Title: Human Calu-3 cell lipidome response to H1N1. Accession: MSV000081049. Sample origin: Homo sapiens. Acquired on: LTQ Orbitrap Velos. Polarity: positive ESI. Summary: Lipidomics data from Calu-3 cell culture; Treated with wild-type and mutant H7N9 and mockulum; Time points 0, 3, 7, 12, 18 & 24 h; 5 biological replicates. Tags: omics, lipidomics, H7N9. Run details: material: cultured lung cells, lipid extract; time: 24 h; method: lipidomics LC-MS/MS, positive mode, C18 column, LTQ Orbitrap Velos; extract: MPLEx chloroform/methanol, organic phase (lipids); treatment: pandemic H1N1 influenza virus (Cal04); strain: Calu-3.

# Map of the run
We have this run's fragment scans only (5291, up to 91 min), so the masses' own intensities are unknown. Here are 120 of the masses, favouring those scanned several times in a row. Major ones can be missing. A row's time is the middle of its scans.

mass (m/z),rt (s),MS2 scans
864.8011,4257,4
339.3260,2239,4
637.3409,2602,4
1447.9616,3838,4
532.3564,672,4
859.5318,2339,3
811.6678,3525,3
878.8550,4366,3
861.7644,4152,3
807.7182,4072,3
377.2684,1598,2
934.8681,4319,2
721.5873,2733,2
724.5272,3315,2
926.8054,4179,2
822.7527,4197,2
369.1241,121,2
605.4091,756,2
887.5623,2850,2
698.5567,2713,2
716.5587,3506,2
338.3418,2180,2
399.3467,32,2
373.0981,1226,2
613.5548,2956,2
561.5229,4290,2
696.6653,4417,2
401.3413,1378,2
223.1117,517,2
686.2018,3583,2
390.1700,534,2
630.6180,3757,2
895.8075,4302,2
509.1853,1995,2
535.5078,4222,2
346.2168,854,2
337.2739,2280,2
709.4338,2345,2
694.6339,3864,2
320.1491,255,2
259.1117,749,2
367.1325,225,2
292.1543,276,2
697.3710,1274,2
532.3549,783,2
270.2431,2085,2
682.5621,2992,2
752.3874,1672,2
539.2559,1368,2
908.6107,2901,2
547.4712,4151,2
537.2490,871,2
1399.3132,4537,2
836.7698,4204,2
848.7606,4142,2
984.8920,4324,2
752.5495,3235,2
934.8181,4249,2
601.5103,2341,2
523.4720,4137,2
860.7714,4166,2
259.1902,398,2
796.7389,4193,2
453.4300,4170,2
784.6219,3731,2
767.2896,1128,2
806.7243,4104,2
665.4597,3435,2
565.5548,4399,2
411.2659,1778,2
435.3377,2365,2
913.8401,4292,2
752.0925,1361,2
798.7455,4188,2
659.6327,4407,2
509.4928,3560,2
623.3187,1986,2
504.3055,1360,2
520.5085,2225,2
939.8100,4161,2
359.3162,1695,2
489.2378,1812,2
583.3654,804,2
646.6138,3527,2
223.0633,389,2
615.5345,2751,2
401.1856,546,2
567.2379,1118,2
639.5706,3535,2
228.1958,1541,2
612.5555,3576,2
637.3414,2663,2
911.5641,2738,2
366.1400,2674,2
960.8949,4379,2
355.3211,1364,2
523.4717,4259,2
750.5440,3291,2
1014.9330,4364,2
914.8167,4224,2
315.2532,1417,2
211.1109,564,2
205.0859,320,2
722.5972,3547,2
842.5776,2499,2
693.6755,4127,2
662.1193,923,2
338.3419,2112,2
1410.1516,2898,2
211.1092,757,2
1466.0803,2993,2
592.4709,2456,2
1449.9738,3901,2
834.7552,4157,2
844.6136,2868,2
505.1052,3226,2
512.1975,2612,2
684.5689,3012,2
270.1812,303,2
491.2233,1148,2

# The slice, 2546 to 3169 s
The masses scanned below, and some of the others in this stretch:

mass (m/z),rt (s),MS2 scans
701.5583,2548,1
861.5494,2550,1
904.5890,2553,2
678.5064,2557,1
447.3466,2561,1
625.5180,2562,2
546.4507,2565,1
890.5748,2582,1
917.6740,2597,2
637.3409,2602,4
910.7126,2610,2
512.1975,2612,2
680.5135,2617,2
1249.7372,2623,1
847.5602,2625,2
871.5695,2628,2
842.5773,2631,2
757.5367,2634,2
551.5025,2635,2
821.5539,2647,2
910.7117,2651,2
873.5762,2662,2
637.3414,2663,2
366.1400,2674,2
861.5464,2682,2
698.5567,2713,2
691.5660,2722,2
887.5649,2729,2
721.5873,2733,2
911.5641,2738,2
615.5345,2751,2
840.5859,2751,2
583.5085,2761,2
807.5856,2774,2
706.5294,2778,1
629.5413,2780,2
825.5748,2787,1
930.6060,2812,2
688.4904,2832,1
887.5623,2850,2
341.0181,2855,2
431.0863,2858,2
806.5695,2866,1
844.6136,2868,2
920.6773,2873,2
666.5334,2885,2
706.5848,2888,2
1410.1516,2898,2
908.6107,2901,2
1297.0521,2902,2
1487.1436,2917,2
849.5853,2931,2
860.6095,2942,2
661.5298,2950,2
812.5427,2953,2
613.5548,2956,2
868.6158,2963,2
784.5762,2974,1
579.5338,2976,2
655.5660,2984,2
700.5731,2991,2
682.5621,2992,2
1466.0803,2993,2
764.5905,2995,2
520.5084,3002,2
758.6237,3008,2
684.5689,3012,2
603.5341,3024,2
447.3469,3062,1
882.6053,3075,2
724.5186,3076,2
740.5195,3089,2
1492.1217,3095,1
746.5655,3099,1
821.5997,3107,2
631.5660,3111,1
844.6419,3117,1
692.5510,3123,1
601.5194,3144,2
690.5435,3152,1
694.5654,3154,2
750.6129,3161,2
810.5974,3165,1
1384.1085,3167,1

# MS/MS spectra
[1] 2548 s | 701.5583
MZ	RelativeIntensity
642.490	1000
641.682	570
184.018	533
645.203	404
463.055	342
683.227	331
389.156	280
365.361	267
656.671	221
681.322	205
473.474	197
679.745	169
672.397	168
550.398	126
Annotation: Ion formula probably C39H78N2O6P+. A better scan would help confirm this.

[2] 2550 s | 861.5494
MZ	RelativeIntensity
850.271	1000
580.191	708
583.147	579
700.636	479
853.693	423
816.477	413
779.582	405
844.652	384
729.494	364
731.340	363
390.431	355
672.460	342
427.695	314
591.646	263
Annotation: Ion formula probably C45H82O13P+. Another ion of the same compound would help confirm this. Some main peaks are unassigned, so the spectrum may be mixed.

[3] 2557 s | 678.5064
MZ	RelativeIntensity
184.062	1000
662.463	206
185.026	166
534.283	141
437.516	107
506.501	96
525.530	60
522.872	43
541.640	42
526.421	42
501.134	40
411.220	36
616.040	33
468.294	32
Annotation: Ion formula probably C36H73NO8P+. A better scan would help confirm this.

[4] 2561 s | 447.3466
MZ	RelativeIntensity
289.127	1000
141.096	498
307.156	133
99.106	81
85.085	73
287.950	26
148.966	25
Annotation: Ion formula probably C28H47O4+. Some main peaks are unassigned, so the spectrum may be mixed.

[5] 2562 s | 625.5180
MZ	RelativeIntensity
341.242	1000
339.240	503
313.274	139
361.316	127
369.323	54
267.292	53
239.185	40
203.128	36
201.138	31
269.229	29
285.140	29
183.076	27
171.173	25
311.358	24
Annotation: Ion formula C41H69O4+; adduct and structure open. A better scan would help confirm this. Some main peaks are unassigned, so the spectrum may be mixed.

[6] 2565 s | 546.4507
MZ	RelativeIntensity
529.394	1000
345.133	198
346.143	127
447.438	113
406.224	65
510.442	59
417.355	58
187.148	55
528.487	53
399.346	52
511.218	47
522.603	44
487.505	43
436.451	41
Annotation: Ion formula probably C34H60NO4+. A better scan would help confirm this. Some main peaks are unassigned, so the spectrum may be mixed.

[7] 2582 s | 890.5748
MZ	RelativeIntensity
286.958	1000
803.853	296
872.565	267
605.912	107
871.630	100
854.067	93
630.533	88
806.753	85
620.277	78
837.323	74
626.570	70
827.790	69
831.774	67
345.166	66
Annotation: Ion formula probably C46H85NO13P+. (p = 0.53).
Peaks: m/z 345.166 C13H30O8P+; m/z 626.570 C38H76NO5+; m/z 872.565 C46H83NO12P+

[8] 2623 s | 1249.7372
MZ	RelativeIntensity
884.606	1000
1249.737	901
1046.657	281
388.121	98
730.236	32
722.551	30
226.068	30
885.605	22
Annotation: [M+Na]+ of C60H110N2O23; a weak lead is CCCCCCCCCCCCCC=CC(O)C(COC1OC(CO)C(OC2OC(CO)C(OC3OC(CO)C(O)C(O)C3NC(C)=O)C(OC3OC(CO)C(O)C(O)C3O)C2O)C(O)C1O)NC(=O)CCCCCCCCCCCCCCC or something close to it. (p = 0.52). Likely class: Sphingolipids.
Peaks: m/z 388.121 C14H23NNaO10+; m/z 1046.657 C52H97NNaO18+; m/z 1249.737 precursor

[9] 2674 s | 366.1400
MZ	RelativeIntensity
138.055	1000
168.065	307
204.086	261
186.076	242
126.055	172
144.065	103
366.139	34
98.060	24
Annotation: [M+H-H2O]+ of C14H25NO11; a weak lead is Gal.beta.1-4GlcNAc, CC(=O)NC1C(O)OC(CO)C(OC2OC(CO)C(O)C(O)C2O)C1O or something close to it. (p = 0.66).
Peaks: m/z 126.055 C6H8NO2+; m/z 138.055 C7H8NO2+; m/z 144.065 C6H10NO3+; m/z 168.065 C8H10NO3+; m/z 186.076 C8H12NO4+; m/z 204.086 C8H14NO5+; m/z 366.139 precursor

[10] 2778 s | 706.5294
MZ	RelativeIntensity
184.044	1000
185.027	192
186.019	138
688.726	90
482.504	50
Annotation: Candidate ion formulas, none certain: C38H78NO6P2+ 0.34. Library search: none.

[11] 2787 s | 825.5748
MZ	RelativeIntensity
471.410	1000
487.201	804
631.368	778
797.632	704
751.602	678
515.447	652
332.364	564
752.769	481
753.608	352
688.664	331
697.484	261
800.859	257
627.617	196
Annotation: Ion formula probably C45H82N2O9P+. A better scan would help confirm this.

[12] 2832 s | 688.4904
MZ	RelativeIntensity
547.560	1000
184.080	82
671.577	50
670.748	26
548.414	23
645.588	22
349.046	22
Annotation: Ion formula probably C37H71NO8P+. Some main peaks are unassigned, so the spectrum may be mixed.

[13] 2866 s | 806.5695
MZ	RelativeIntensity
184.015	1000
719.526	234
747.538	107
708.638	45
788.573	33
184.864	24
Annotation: Ion formula probably C46H81NO8P+. (p = 0.63).
Peaks: m/z 184.015 C7H7NO3P+

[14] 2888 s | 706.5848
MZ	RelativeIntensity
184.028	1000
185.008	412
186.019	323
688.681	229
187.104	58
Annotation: Candidate ion formulas, none certain: C38H81N3O6P+ 0.09. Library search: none.

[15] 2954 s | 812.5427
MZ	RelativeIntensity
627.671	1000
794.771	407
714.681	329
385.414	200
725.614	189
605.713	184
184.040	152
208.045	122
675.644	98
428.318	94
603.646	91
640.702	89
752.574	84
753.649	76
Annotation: Ion formula probably C44H79NO10P+. Some main peaks are unassigned, so the spectrum may be mixed.

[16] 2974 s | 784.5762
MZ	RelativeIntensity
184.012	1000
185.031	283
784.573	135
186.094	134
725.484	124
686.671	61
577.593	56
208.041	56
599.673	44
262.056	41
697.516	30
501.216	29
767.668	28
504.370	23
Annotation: Tentatively the lipid PC 36:4 (C44H80NO8P, [M+H]+). The selected precursor is its M+2 isotope peak. (p = 0.60)

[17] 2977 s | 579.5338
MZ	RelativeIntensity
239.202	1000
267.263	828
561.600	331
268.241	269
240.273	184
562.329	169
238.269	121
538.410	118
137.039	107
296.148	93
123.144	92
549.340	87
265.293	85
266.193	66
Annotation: Ion formula C37H71O4+; adduct and structure open. A better scan would help confirm this.

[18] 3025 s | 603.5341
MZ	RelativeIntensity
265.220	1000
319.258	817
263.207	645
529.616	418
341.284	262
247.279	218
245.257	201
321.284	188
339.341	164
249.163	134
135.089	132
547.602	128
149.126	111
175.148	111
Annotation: Ion formula probably C39H71O4+.

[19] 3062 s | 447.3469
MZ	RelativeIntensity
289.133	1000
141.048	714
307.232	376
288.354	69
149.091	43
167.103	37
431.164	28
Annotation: Ion formula probably C28H47O4+. Some main peaks are unassigned, so the spectrum may be mixed.

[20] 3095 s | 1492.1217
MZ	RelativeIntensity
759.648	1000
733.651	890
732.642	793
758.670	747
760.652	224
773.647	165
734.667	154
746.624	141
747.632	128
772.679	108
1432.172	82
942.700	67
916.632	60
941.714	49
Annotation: Ion formula probably C82H161N2O16P2+. Another ion of the same compound would help confirm this. Some main peaks are unassigned, so the spectrum may be mixed.

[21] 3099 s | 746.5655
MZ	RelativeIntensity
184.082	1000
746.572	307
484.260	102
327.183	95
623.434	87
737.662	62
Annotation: Ion formula probably C41H81NO8P+. A better scan would help confirm this.

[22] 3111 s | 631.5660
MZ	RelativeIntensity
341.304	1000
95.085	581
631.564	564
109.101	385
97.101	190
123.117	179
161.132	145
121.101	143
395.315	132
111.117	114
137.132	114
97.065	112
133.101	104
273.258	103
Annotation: Likely formula C41H76O5 ([M+H-H2O]+, ion C41H75O4+). (p = 0.91).
Peaks: m/z 95.085 C7H11+; m/z 97.065 C6H9O+; m/z 97.101 C7H13+; m/z 109.101 C8H13+; m/z 111.117 C8H15+; m/z 121.101 C9H13+; m/z 123.117 C9H15+; m/z 133.101 C10H13+; m/z 137.132 C10H17+; m/z 161.132 C12H17+; m/z 273.258 C20H33+; m/z 341.304 C21H41O3+; m/z 395.315 C24H43O4+; m/z 631.564 precursor

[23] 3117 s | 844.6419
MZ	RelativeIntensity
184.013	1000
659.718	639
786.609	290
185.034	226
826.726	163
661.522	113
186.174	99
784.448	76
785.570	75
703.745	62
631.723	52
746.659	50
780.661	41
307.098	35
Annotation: Ion formula probably C47H91NO9P+. A better scan would help confirm this. (p = 0.72).
Peaks: m/z 785.570 C44H82O9P+

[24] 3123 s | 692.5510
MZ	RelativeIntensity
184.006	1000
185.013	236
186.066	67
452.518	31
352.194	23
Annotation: Ion formula probably C38H77NO7P+. The selected precursor is its M+2 isotope peak.

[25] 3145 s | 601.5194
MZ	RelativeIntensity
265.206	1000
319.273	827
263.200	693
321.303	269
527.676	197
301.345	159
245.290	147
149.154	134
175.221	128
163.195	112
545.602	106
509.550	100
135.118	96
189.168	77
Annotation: Ion formula probably C39H69O4+.

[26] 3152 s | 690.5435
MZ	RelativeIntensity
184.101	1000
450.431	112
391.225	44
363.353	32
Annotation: Ion formula probably C38H77NO7P+. (p = 0.88).
Peaks: m/z 391.225 C19H36O6P+; m/z 450.431 C29H56NO2+

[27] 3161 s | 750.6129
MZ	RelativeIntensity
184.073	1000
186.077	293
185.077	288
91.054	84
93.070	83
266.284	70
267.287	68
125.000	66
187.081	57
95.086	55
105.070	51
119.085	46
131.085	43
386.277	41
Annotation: Small ions: 105.070 C8H9+, 95.086 C7H11+, 93.070 C7H9+, 91.054 C7H7+. No formula scored well. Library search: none.

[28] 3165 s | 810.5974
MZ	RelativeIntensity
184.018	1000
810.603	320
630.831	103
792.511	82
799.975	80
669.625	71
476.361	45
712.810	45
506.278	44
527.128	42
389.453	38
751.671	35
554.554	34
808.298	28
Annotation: Ion formula probably C46H85NO8P+. A better scan would help confirm this. Some main peaks are unassigned, so the spectrum may be mixed.

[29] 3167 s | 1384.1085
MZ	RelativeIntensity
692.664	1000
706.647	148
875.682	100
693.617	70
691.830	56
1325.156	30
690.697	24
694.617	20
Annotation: Ion formula C76H157N2O14P2+; adduct and structure open. Another ion of the same compound would help confirm this. Some main peaks are unassigned, so the spectrum may be mixed.

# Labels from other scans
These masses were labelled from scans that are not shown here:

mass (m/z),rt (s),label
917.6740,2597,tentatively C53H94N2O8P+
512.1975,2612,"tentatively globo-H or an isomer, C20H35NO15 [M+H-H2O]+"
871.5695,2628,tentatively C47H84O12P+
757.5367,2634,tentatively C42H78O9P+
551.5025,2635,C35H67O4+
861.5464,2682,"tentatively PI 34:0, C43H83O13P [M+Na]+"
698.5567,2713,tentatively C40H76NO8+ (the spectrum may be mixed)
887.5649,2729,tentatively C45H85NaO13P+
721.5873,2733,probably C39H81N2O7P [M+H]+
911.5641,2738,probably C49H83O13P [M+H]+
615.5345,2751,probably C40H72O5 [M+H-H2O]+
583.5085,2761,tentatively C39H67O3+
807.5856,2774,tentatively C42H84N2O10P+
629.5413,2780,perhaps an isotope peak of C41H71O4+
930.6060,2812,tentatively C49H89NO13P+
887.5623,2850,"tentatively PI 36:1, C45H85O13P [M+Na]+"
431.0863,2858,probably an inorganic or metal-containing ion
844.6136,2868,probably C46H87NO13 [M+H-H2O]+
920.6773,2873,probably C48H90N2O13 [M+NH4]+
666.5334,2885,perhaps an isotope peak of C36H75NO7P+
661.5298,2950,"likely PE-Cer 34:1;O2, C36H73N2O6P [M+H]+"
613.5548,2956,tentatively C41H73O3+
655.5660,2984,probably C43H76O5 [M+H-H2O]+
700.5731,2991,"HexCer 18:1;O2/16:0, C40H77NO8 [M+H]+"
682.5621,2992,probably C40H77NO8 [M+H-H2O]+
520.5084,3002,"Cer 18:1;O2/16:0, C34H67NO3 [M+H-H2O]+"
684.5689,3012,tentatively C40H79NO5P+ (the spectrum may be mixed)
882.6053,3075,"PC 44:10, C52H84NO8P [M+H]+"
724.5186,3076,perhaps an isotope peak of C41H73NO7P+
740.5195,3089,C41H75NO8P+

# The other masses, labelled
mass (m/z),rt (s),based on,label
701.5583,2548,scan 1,tentatively C39H78N2O6P+
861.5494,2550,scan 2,tentatively C45H82O13P+ (the spectrum may be mixed)
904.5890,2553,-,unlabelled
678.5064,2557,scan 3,tentatively C36H73NO8P+
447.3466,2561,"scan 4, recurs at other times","tentatively C28H47O4+ (the spectrum may be mixed) (perhaps background, or a peak's tail)"
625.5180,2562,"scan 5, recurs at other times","probably C41H69O4+ (the spectrum may be mixed) (perhaps background, or a peak's tail)"
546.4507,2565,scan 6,tentatively C34H60NO4+ (the spectrum may be mixed)
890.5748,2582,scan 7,tentatively C46H85NO13P+
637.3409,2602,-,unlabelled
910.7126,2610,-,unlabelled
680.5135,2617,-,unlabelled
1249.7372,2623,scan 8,"tentatively CCCCCCCCCCCCCC=CC(O)C(COC1OC(CO)C(OC2OC(CO)C(OC3OC(CO)C(O)C(O)C3NC(C)=O)C(OC3OC(CO)C(O)C(O)C3O)C2O)C(O)C1O)NC(=O)CCCCCCCCCCCCCCC or an isomer, C60H110N2O23 [M+Na]+"
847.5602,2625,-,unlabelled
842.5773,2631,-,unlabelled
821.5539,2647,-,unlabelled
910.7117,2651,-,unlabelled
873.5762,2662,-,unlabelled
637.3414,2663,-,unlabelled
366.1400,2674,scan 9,"tentatively Gal.beta.1-4GlcNAc or an isomer, C14H25NO11 [M+H-H2O]+"
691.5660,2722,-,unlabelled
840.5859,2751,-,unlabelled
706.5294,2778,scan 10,unlabelled
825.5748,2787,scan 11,tentatively C45H82N2O9P+
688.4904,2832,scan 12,tentatively C37H71NO8P+ (the spectrum may be mixed)
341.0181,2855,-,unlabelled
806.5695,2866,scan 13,tentatively C46H81NO8P+
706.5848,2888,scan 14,unlabelled
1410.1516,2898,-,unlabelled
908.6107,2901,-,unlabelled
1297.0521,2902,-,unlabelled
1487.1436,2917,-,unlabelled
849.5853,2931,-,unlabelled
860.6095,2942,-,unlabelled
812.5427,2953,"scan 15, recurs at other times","tentatively C44H79NO10P+ (the spectrum may be mixed) (perhaps background, or a peak's tail)"
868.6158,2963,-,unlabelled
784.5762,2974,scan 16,perhaps an isotope peak of C44H81NO8P+
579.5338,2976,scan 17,probably C37H71O4+
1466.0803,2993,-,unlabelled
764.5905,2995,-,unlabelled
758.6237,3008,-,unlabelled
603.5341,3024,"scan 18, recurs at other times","tentatively C39H71O4+ (perhaps background, or a peak's tail)"
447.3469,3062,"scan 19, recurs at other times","tentatively C28H47O4+ (the spectrum may be mixed) (perhaps background, or a peak's tail)"
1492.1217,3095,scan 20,tentatively C82H161N2O16P2+ (the spectrum may be mixed)
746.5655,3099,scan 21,tentatively C41H81NO8P+
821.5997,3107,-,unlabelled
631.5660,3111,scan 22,probably C41H76O5 [M+H-H2O]+
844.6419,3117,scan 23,tentatively C47H91NO9P+
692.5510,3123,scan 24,perhaps an isotope peak of C38H77NO7P+
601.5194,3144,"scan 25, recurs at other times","tentatively C39H69O4+ (perhaps background, or a peak's tail)"
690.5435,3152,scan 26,tentatively C38H77NO7P+
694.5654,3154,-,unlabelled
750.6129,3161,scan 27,unlabelled
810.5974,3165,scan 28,tentatively C46H85NO8P+ (the spectrum may be mixed)
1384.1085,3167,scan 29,probably C76H157N2O14P2+ (the spectrum may be mixed)